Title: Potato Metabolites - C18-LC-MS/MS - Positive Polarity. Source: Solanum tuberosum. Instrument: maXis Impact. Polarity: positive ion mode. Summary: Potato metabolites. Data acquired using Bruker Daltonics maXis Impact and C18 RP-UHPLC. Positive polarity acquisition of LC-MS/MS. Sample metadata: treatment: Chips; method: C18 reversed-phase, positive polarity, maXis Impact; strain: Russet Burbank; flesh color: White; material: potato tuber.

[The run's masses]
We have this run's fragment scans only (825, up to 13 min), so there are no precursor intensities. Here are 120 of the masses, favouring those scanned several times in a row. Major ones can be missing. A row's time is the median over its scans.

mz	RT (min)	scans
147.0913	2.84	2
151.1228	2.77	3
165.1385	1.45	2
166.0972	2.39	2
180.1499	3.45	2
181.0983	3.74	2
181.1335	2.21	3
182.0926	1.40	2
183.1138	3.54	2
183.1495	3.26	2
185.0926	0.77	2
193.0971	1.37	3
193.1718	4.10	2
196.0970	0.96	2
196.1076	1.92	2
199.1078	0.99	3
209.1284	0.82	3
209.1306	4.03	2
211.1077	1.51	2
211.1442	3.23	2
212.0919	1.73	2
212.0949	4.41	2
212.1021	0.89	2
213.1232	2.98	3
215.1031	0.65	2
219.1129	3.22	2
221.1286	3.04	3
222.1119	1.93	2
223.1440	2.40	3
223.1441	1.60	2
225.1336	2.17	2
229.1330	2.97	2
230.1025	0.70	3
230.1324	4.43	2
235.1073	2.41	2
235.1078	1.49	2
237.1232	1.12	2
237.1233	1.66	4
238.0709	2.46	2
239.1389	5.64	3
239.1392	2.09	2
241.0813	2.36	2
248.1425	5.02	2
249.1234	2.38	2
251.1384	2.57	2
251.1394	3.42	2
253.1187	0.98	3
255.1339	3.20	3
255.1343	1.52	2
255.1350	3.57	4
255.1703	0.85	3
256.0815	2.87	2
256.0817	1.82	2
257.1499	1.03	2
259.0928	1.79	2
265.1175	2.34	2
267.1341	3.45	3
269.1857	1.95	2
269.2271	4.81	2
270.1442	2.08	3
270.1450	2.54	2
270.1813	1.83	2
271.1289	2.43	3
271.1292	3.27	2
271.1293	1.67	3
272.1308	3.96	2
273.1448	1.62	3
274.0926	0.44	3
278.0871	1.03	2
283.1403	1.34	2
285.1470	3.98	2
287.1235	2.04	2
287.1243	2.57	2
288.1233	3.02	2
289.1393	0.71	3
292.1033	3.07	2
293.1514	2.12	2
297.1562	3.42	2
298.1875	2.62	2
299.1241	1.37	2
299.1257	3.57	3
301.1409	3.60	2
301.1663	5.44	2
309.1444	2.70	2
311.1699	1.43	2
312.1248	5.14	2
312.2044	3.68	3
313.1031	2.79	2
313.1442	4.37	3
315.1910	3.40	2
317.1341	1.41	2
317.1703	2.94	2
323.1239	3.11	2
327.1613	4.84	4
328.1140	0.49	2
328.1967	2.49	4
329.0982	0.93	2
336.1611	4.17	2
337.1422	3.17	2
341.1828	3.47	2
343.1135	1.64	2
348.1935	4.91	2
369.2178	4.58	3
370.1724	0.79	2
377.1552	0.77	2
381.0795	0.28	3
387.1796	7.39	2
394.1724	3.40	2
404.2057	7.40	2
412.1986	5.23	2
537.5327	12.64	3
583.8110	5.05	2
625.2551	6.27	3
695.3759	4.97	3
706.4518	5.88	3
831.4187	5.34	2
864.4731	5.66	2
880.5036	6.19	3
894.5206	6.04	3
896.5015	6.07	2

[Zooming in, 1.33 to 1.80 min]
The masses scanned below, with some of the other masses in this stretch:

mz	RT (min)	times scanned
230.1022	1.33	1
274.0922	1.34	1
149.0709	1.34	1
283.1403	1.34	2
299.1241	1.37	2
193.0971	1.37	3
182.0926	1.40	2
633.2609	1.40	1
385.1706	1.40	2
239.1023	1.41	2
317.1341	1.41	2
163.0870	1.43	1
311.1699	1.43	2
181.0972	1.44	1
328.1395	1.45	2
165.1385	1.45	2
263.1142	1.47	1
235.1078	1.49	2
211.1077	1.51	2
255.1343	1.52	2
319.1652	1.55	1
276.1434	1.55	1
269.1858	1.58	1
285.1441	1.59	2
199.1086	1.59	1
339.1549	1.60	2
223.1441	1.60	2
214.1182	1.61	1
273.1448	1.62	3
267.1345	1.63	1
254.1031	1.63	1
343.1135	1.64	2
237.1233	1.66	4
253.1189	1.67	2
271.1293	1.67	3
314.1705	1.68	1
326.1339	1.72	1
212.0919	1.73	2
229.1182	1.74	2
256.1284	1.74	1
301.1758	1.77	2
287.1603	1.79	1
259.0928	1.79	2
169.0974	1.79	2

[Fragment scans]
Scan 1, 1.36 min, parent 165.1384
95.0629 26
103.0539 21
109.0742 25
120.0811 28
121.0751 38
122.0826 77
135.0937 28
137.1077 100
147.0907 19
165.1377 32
Ion C10H17N2+, likely [M+H]+ of C10H16N2; structure open.

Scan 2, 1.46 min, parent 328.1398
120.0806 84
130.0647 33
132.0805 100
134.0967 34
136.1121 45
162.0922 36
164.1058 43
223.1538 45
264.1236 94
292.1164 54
Best ion formula, uncertain: C15H22NO7+. Likely class: Carboxylic acids and derivatives.
Peaks: m/z 120.0806 C8H10N+; m/z 130.0647 C9H8N+; m/z 132.0805 C9H10N+; m/z 134.0967 C9H12N+; m/z 136.1121 C9H14N+; m/z 162.0922 C10H12NO+; m/z 164.1058 C10H14NO+; m/z 264.1236 C14H18NO4+; m/z 292.1164 C15H18NO5+

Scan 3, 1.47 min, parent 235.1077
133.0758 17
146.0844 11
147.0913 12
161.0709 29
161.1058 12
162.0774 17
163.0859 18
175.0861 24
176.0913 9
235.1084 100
Ion C12H15N2O3+, likely [M+H]+ of C12H14N2O3; structure open.
Peaks: m/z 133.0758 C8H9N2+; m/z 146.0844 C9H10N2+•; m/z 161.0709 C9H9N2O+; m/z 162.0774 C9H10N2O+•; m/z 163.0859 C9H11N2O+; m/z 175.0861 C10H11N2O+; m/z 235.1084 precursor

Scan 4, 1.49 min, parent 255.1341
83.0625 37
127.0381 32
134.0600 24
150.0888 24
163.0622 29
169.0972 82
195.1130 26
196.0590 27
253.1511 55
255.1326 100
Best ion formula, uncertain: C12H19N2O4+.
Peaks: m/z 127.0381 C6H7O3+; m/z 134.0600 C8H8NO+; m/z 163.0622 C9H9NO2+•; m/z 169.0972 C8H13N2O2+; m/z 195.1130 C10H15N2O2+; m/z 196.0590 C9H10NO4+; m/z 255.1326 precursor

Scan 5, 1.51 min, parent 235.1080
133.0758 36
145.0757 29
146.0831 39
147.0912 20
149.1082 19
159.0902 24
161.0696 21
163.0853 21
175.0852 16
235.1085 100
The ion is C12H15N2O3+. This scan alone may not settle the call.
Peaks: m/z 133.0758 C8H9N2+; m/z 145.0757 C9H9N2+; m/z 146.0831 C9H10N2+•; m/z 149.1082 C9H13N2+; m/z 161.0696 C9H9N2O+; m/z 163.0853 C9H11N2O+; m/z 175.0852 C10H11N2O+; m/z 235.1085 precursor

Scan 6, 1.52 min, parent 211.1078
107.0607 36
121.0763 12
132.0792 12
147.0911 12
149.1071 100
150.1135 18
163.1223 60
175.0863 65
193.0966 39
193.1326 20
The ion is C10H15N2O3+.
Peaks: m/z 107.0607 C6H7N2+; m/z 121.0763 C7H9N2+; m/z 149.1071 C9H13N2+; m/z 175.0863 C10H11N2O+; m/z 193.0966 C10H13N2O2+

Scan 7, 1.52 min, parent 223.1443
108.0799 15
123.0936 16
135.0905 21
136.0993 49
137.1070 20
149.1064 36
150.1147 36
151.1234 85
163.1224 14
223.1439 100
The ion is C12H19N2O2+.
Peaks: m/z 108.0799 C7H10N+; m/z 136.0993 C8H12N2+•; m/z 137.1070 C8H13N2+; m/z 149.1064 C9H13N2+; m/z 150.1147 C9H14N2+•; m/z 151.1234 C9H15N2+; m/z 163.1224 C10H15N2+; m/z 223.1439 precursor

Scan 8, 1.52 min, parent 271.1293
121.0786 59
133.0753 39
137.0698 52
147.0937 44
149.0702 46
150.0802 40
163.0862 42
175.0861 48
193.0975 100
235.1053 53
Ion C12H19N2O5+, likely [M+H]+ of C12H18N2O5; structure open.
Peaks: m/z 133.0753 C8H9N2+; m/z 137.0698 C7H9N2O+; m/z 149.0702 C8H9N2O+; m/z 163.0862 C9H11N2O+; m/z 175.0861 C10H11N2O+; m/z 193.0975 C10H13N2O2+
Ranked candidates for C12H18N2O5 [M+H]+: 6-(phenylhydrazinylidene)hexane-1,2,3,4,5-pentol, OCC(O)C(O)C(O)C(O)C=NNc1ccccc1 (0.19); CCCc1c[nH]c(=O)c(C2CC(O)C(CO)O2)[n+]1[O-] (0.18); other (0.63)

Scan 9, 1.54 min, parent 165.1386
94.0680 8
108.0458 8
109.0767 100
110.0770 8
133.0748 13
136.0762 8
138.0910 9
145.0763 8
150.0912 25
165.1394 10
Ion C10H17N2+, likely [M+H]+ of C10H16N2; structure open.
Peaks: m/z 109.0767 C6H9N2+; m/z 165.1394 precursor

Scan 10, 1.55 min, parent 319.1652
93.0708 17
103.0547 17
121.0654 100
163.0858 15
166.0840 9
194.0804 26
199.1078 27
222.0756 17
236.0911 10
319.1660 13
Best ion formula, uncertain: C17H23N2O4+.
Peaks: m/z 93.0708 C7H9+; m/z 103.0547 C8H7+; m/z 121.0654 C8H9O+; m/z 163.0858 C9H11N2O+; m/z 194.0804 C10H12NO3+; m/z 199.1078 C9H15N2O3+; m/z 222.0756 C11H12NO4+; m/z 236.0911 C12H14NO4+; m/z 319.1660 precursor

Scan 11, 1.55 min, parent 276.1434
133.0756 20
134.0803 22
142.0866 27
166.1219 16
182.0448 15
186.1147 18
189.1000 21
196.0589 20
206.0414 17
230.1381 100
Formula candidates: C12H22NO6+ 0.77. If right, neutral C12H21NO6, [M+H]+. Assuming C12H22NO6+: fragment formulas: 230.1381 C11H20NO4+, 196.0589 C9H10NO4+, 166.1219 C10H16NO+, 142.0866 C7H12NO2+, 134.0803 C5H12NO3+. Losses from the precursor: CH2O2 to 230.1381.

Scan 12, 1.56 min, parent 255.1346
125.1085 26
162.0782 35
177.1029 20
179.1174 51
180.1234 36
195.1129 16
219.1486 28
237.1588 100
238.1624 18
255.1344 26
Best ion formula, uncertain: C12H19N2O4+. This ion alone may not settle the call.

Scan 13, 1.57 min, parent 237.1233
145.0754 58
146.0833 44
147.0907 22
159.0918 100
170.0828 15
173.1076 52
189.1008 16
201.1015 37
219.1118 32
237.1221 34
The ion is C12H17N2O3+.
Peaks: m/z 145.0754 C9H9N2+; m/z 146.0833 C9H10N2+•; m/z 159.0918 C10H11N2+; m/z 170.0828 C11H10N2+•; m/z 173.1076 C11H13N2+; m/z 189.1008 C11H13N2O+; m/z 201.1015 C12H13N2O+; m/z 219.1118 C12H15N2O2+; m/z 237.1221 precursor

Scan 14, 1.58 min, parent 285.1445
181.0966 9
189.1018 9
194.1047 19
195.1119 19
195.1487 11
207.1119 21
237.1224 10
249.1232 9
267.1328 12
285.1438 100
Ion C13H21N2O5+, likely [M+H]+ of C13H20N2O5; structure open.
Peaks: m/z 181.0966 C9H13N2O2+; m/z 189.1018 C11H13N2O+; m/z 194.1047 C10H14N2O2+•; m/z 195.1119 C10H15N2O2+; m/z 195.1487 C11H19N2O+; m/z 207.1119 C11H15N2O2+; m/z 237.1224 C12H17N2O3+; m/z 249.1232 C13H17N2O3+; m/z 267.1328 C13H19N2O4+; m/z 285.1438 precursor

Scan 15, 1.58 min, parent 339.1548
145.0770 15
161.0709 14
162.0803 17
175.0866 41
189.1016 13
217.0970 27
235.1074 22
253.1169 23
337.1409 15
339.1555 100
Ion C16H23N2O6+, likely [M+H]+ of C16H22N2O6; structure open.
Peaks: m/z 145.0770 C9H9N2+; m/z 161.0709 C9H9N2O+; m/z 175.0866 C10H11N2O+; m/z 189.1016 C11H13N2O+; m/z 217.0970 C12H13N2O2+; m/z 235.1074 C12H15N2O3+; m/z 253.1169 C12H17N2O4+; m/z 339.1555 precursor

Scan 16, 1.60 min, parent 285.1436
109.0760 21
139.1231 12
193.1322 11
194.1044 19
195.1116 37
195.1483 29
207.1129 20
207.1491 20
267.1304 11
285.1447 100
Best ion formula, uncertain: C13H21N2O5+.
Peaks: m/z 109.0760 C6H9N2+; m/z 139.1231 C8H15N2+; m/z 193.1322 C11H17N2O+; m/z 194.1044 C10H14N2O2+•; m/z 195.1116 C10H15N2O2+; m/z 195.1483 C11H19N2O+; m/z 207.1129 C11H15N2O2+; m/z 207.1491 C12H19N2O+; m/z 285.1447 precursor

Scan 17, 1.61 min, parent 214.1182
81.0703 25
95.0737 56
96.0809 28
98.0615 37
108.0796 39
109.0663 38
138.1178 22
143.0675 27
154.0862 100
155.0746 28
Formula candidates: C9H16N3O3+ 0.18. By mass alone: 96.0809 C6H10N+, 81.0703 C6H9+.

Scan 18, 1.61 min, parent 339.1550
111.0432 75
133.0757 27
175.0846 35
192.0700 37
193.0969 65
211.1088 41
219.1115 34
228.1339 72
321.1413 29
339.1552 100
Ion C16H23N2O6+, likely [M+H]+ of C16H22N2O6; structure open. This scan alone may not settle the call.
Peaks: m/z 111.0432 C6H7O2+; m/z 133.0757 C8H9N2+; m/z 193.0969 C10H13N2O2+; m/z 211.1088 C10H15N2O3+; m/z 219.1115 C12H15N2O2+; m/z 339.1552 precursor

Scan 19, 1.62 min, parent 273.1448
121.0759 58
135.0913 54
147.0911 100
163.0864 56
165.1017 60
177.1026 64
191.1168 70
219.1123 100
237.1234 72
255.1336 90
Ion C12H21N2O5+, likely [M+H]+ of C12H20N2O5; structure open. Likely class: Diazines.
Peaks: m/z 121.0759 C7H9N2+; m/z 163.0864 C9H11N2O+; m/z 165.1017 C9H13N2O+; m/z 177.1026 C10H13N2O+; m/z 191.1168 C11H15N2O+; m/z 219.1123 C12H15N2O2+; m/z 237.1234 C12H17N2O3+; m/z 255.1336 C12H19N2O4+
Ranked candidates for C12H20N2O5 [M+H]+: 4-[5-(3,4-dihydroxybutyl)pyrazin-2-yl]butane-1,2,3-triol, OCC(O)CCc1cnc(CC(O)C(O)CO)cn1 (0.18); other (0.82)

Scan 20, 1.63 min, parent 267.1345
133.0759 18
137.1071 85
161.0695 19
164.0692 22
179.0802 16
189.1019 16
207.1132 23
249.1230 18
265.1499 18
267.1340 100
Comes out with scan 14, and the two masses fit one molecule, C13H20N2O5, as [M+H]+ there and [M+H-H2O]+ here. So this ion is probably C13H19N2O4+.
Peaks: m/z 133.0759 C8H9N2+; m/z 137.1071 C8H13N2+; m/z 179.0802 C9H11N2O2+; m/z 189.1019 C11H13N2O+; m/z 207.1132 C11H15N2O2+; m/z 249.1230 C13H17N2O3+; m/z 267.1340 precursor

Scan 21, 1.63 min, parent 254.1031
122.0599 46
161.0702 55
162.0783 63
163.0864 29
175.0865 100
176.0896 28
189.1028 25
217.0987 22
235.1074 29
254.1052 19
Best ion formula, uncertain: C13H12N5O+.

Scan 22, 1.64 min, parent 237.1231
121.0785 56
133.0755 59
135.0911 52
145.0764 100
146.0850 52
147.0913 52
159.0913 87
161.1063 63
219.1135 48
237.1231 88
Comes out with scan 19, and the two masses fit one molecule, C12H20N2O5, as [M+H]+ there and [M+H-2H2O]+ here. That would make the ion C12H17N2O3+.
Peaks: m/z 133.0755 C8H9N2+; m/z 145.0764 C9H9N2+; m/z 146.0850 C9H10N2+•; m/z 159.0913 C10H11N2+; m/z 161.1063 C10H13N2+; m/z 219.1135 C12H15N2O2+; m/z 237.1231 precursor

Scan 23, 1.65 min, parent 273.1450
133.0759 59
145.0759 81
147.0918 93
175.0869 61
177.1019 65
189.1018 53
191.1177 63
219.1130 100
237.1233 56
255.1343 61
Ion C12H21N2O5+, likely [M+H]+ of C12H20N2O5; structure open. Likely class: Diazines.
Peaks: m/z 133.0759 C8H9N2+; m/z 145.0759 C9H9N2+; m/z 175.0869 C10H11N2O+; m/z 177.1019 C10H13N2O+; m/z 189.1018 C11H13N2O+; m/z 191.1177 C11H15N2O+; m/z 219.1130 C12H15N2O2+; m/z 237.1233 C12H17N2O3+; m/z 255.1343 C12H19N2O4+
Ranked candidates for C12H20N2O5 [M+H]+: 4-[5-(3,4-dihydroxybutyl)pyrazin-2-yl]butane-1,2,3-triol, OCC(O)CCc1cnc(CC(O)C(O)CO)cn1 (0.18); other (0.82)

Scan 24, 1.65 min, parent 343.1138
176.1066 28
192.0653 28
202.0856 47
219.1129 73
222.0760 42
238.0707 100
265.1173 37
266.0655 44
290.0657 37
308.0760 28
The ion is C14H19N2O8+.
Peaks: m/z 176.1066 C11H14NO+; m/z 192.0653 C10H10NO3+; m/z 202.0856 C12H12NO2+; m/z 219.1129 C12H15N2O2+; m/z 222.0760 C11H12NO4+; m/z 238.0707 C11H12NO5+; m/z 265.1173 C13H17N2O4+; m/z 266.0655 C12H12NO6+; m/z 290.0657 C14H12NO6+; m/z 308.0760 C14H14NO7+

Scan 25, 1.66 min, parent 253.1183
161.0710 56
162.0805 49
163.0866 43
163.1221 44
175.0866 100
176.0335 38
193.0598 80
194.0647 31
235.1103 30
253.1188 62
Comes out with scan 8, and the two masses fit one molecule, C12H18N2O5, as [M+H]+ there and [M+H-H2O]+ here. So this ion is probably C12H17N2O4+.
Peaks: m/z 161.0710 C9H9N2O+; m/z 163.0866 C9H11N2O+; m/z 163.1221 C10H15N2+; m/z 175.0866 C10H11N2O+; m/z 176.0335 C9H6NO3+; m/z 193.0598 C9H9N2O3+; m/z 253.1188 precursor

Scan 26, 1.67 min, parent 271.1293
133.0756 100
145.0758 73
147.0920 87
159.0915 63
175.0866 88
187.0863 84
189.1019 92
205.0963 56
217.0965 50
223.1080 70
Tentatively OCC(O)C=Cc1cnc(CC(O)C(O)CO)cn1 or a related isomer (C12H18N2O5, [M+H]+).
Peaks: m/z 133.0756 C8H9N2+; m/z 145.0758 C9H9N2+; m/z 159.0915 C10H11N2+; m/z 175.0866 C10H11N2O+; m/z 187.0863 C11H11N2O+; m/z 189.1019 C11H13N2O+; m/z 205.0963 C11H13N2O2+; m/z 217.0965 C12H13N2O2+; m/z 223.1080 C11H15N2O3+
Ranked candidates: OCC(O)C=Cc1cnc(CC(O)C(O)CO)cn1 as [M+H]+ (0.25); 4-[6-(2,3,4-trihydroxybutyl)pyrazin-2-yl]butane-1,2,3-triol, OCC(O)C(O)Cc1cncc(CC(O)C(O)CO)n1 as [M+H-H2O]+ (0.06); other (0.69)

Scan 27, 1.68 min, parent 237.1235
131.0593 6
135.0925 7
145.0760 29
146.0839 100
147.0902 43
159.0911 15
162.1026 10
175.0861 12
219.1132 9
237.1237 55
Comes out with scan 19, and together they fit one molecule, C12H20N2O5, as [M+H]+ there and [M+H-2H2O]+ here. That would make the ion C12H17N2O3+.
Peaks: m/z 131.0593 C8H7N2+; m/z 145.0760 C9H9N2+; m/z 146.0839 C9H10N2+•; m/z 159.0911 C10H11N2+; m/z 162.1026 C11H14O+•; m/z 175.0861 C10H11N2O+; m/z 219.1132 C12H15N2O2+; m/z 237.1237 precursor

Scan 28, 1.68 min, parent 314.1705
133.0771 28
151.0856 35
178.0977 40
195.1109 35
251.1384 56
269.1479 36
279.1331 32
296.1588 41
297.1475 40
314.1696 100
The ion is C14H24N3O5+. This ion alone may not settle the call.
Peaks: m/z 133.0771 C8H9N2+; m/z 151.0856 C8H11N2O+; m/z 178.0977 C9H12N3O+; m/z 251.1384 C13H19N2O3+; m/z 269.1479 C13H21N2O4+; m/z 279.1331 C14H19N2O4+; m/z 296.1588 C14H22N3O4+; m/z 314.1696 precursor

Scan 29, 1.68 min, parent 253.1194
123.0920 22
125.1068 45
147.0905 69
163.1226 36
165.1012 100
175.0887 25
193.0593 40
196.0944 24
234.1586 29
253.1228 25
Comes out with scan 26, and together they fit one molecule, C12H18N2O5, as [M+H]+ there and [M+H-H2O]+ here. So this ion is probably C12H17N2O4+.
Peaks: m/z 123.0920 C7H11N2+; m/z 125.1068 C7H13N2+; m/z 163.1226 C10H15N2+; m/z 165.1012 C9H13N2O+; m/z 193.0593 C9H9N2O3+
Ranked candidates for C12H16N2O4 [M+H]+: 3-ethyl-2,5-pyrazinedipropanoic acid, CCc1nc(CCC(=O)O)cnc1CCC(=O)O (0.18); CC(=O)OCc1nc(C)c(C(C)C(=O)O)nc1C (0.07); other (0.75)

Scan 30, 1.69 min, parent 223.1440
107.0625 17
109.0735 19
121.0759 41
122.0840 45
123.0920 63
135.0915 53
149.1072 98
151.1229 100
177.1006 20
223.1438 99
The ion is C12H19N2O2+.
Peaks: m/z 121.0759 C7H9N2+; m/z 122.0840 C7H10N2+•; m/z 123.0920 C7H11N2+; m/z 149.1072 C9H13N2+; m/z 151.1229 C9H15N2+; m/z 223.1438 precursor

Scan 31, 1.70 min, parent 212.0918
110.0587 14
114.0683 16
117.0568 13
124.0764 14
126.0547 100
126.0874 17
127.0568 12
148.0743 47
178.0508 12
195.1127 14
Ion C10H14NO4+, likely [M+H]+ of C10H13NO4; structure open.

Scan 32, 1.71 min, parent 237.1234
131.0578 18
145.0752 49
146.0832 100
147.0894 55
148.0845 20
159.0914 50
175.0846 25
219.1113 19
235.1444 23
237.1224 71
Elutes with scan 19, and together they fit one molecule, C12H20N2O5, as [M+H]+ there and [M+H-2H2O]+ here. So this ion is probably C12H17N2O3+.
Peaks: m/z 145.0752 C9H9N2+; m/z 146.0832 C9H10N2+•; m/z 159.0914 C10H11N2+; m/z 219.1113 C12H15N2O2+; m/z 237.1224 precursor

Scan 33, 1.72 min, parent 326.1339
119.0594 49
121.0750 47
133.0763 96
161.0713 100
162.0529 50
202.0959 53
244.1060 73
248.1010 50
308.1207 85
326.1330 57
Unassigned.

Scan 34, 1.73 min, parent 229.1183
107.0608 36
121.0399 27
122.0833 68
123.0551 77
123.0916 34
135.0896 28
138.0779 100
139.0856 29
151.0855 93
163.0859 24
Ion C10H17N2O4+, likely [M+H]+ of C10H16N2O4; structure open. Likely class: Diazines.
Peaks: m/z 107.0608 C6H7N2+; m/z 121.0399 C6H5N2O+; m/z 122.0833 C7H10N2+•; m/z 123.0551 C6H7N2O+; m/z 123.0916 C7H11N2+; m/z 138.0779 C7H10N2O+•; m/z 139.0856 C7H11N2O+; m/z 151.0855 C8H11N2O+; m/z 163.0859 C9H11N2O+
Ranked candidates for C10H16N2O4 [M+H]+: 1-(5-ethylpyrazin-2-yl)butane-1,2,3,4-tetrol, CCc1cnc(C(O)C(O)C(O)CO)cn1 (0.18); 1-(6-ethylpyrazin-2-yl)butane-1,2,3,4-tetrol, CCc1cncc(C(O)C(O)C(O)CO)n1 (0.14); 1-(5,6-dimethylpyrazin-2-yl)butane-1,2,3,4-tetrol, Cc1ncc(C(O)C(O)C(O)CO)nc1C (0.04); other (0.64)

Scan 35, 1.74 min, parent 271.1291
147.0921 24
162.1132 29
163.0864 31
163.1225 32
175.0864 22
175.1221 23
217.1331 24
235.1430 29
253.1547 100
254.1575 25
Ion C12H19N2O5+, likely [M+H]+ of C12H18N2O5; structure open.
Peaks: m/z 162.1132 C7H16NO3+; m/z 163.0864 C9H11N2O+; m/z 163.1225 C10H15N2+; m/z 175.0864 C10H11N2O+; m/z 175.1221 C11H15N2+
Ranked candidates for C12H18N2O5 [M+H]+: OCC(O)C=Cc1cnc(CC(O)C(O)CO)cn1 (0.13); other (0.87)

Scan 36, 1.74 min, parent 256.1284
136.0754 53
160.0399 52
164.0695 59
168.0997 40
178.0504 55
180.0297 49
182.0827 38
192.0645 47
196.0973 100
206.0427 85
Unknown.

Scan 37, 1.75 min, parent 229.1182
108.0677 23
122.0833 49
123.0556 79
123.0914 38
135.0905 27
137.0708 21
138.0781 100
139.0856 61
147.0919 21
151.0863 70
Ion C10H17N2O4+, likely [M+H]+ of C10H16N2O4; structure open. Likely class: Diazines.
Peaks: m/z 108.0677 C6H8N2+•; m/z 122.0833 C7H10N2+•; m/z 123.0556 C6H7N2O+; m/z 123.0914 C7H11N2+; m/z 137.0708 C7H9N2O+; m/z 138.0781 C7H10N2O+•; m/z 139.0856 C7H11N2O+; m/z 151.0863 C8H11N2O+
Ranked candidates for C10H16N2O4 [M+H]+: 1-(5-ethylpyrazin-2-yl)butane-1,2,3,4-tetrol, CCc1cnc(C(O)C(O)C(O)CO)cn1 (0.18); 1-(6-ethylpyrazin-2-yl)butane-1,2,3,4-tetrol, CCc1cncc(C(O)C(O)C(O)CO)n1 (0.14); 1-(5,6-dimethylpyrazin-2-yl)butane-1,2,3,4-tetrol, Cc1ncc(C(O)C(O)C(O)CO)nc1C (0.04); other (0.64)

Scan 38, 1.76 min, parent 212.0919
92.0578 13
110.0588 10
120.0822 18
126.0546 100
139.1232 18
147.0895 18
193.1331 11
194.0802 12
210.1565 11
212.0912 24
Best ion formula, uncertain: C10H14NO4+.
Peaks: m/z 110.0588 C6H8NO+; m/z 126.0546 C6H8NO2+; m/z 194.0802 C10H12NO3+; m/z 212.0912 precursor

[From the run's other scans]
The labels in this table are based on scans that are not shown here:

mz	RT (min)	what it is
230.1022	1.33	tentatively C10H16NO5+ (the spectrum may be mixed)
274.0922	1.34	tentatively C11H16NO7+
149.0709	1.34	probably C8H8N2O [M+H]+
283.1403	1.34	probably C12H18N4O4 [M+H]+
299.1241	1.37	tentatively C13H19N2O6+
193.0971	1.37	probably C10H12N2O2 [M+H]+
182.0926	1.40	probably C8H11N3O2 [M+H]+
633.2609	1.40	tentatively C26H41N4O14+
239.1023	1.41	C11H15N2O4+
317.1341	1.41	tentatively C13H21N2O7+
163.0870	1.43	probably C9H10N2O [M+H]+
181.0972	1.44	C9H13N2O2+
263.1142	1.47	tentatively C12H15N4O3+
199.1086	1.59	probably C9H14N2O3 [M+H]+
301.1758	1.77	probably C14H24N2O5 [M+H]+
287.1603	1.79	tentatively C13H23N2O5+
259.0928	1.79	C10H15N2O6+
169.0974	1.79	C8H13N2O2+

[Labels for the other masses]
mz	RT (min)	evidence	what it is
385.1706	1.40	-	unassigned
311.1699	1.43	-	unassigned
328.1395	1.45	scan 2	tentatively C15H22NO7+
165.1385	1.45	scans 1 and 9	probably C10H16N2 [M+H]+
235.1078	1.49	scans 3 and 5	probably C12H14N2O3 [M+H]+
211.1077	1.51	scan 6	C10H15N2O3+
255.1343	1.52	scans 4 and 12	tentatively C12H19N2O4+
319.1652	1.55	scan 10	tentatively C17H23N2O4+
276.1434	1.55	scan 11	unassigned
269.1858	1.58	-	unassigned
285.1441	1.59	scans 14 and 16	probably C13H20N2O5 [M+H]+
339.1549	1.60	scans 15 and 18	probably C16H22N2O6 [M+H]+
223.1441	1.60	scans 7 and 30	C12H19N2O2+
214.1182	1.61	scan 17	unassigned
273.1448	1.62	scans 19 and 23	probably C12H20N2O5 [M+H]+
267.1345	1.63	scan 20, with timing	probably [M+H-H2O]+ of the molecule that gives 285.1441 (C13H20N2O5)
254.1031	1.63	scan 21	tentatively C13H12N5O+
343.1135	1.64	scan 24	C14H19N2O8+
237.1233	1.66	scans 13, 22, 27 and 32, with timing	probably [M+H-2H2O]+ of the molecule that gives 273.1448 (C12H20N2O5)
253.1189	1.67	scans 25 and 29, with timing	probably [M+H-H2O]+ of the molecule that gives 271.1293 (tentatively OCC(O)C=Cc1cnc(CC(O)C(O)CO)cn1 or an isomer)
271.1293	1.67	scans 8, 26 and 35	tentatively OCC(O)C=Cc1cnc(CC(O)C(O)CO)cn1 or an isomer, C12H18N2O5 [M+H]+
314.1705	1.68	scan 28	probably C14H24N3O5+
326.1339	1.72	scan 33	unassigned
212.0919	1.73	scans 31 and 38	probably C10H13NO4 [M+H]+
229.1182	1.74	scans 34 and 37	probably C10H16N2O4 [M+H]+
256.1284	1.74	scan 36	unassigned

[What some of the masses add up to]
- At 1.59 min, 2 masses probably come from one molecule, C13H20N2O5: 285.1441 [M+H]+ and 267.1345 [M+H-H2O]+.
- At 1.62 min, 2 masses probably come from one molecule, C12H20N2O5: 273.1448 [M+H]+ and 237.1233 [M+H-2H2O]+.
- At 1.67 min, 2 masses probably come from one molecule, tentatively OCC(O)C=Cc1cnc(CC(O)C(O)CO)cn1 or an isomer (C12H18N2O5): 271.1293 [M+H]+ and 253.1189 [M+H-H2O]+.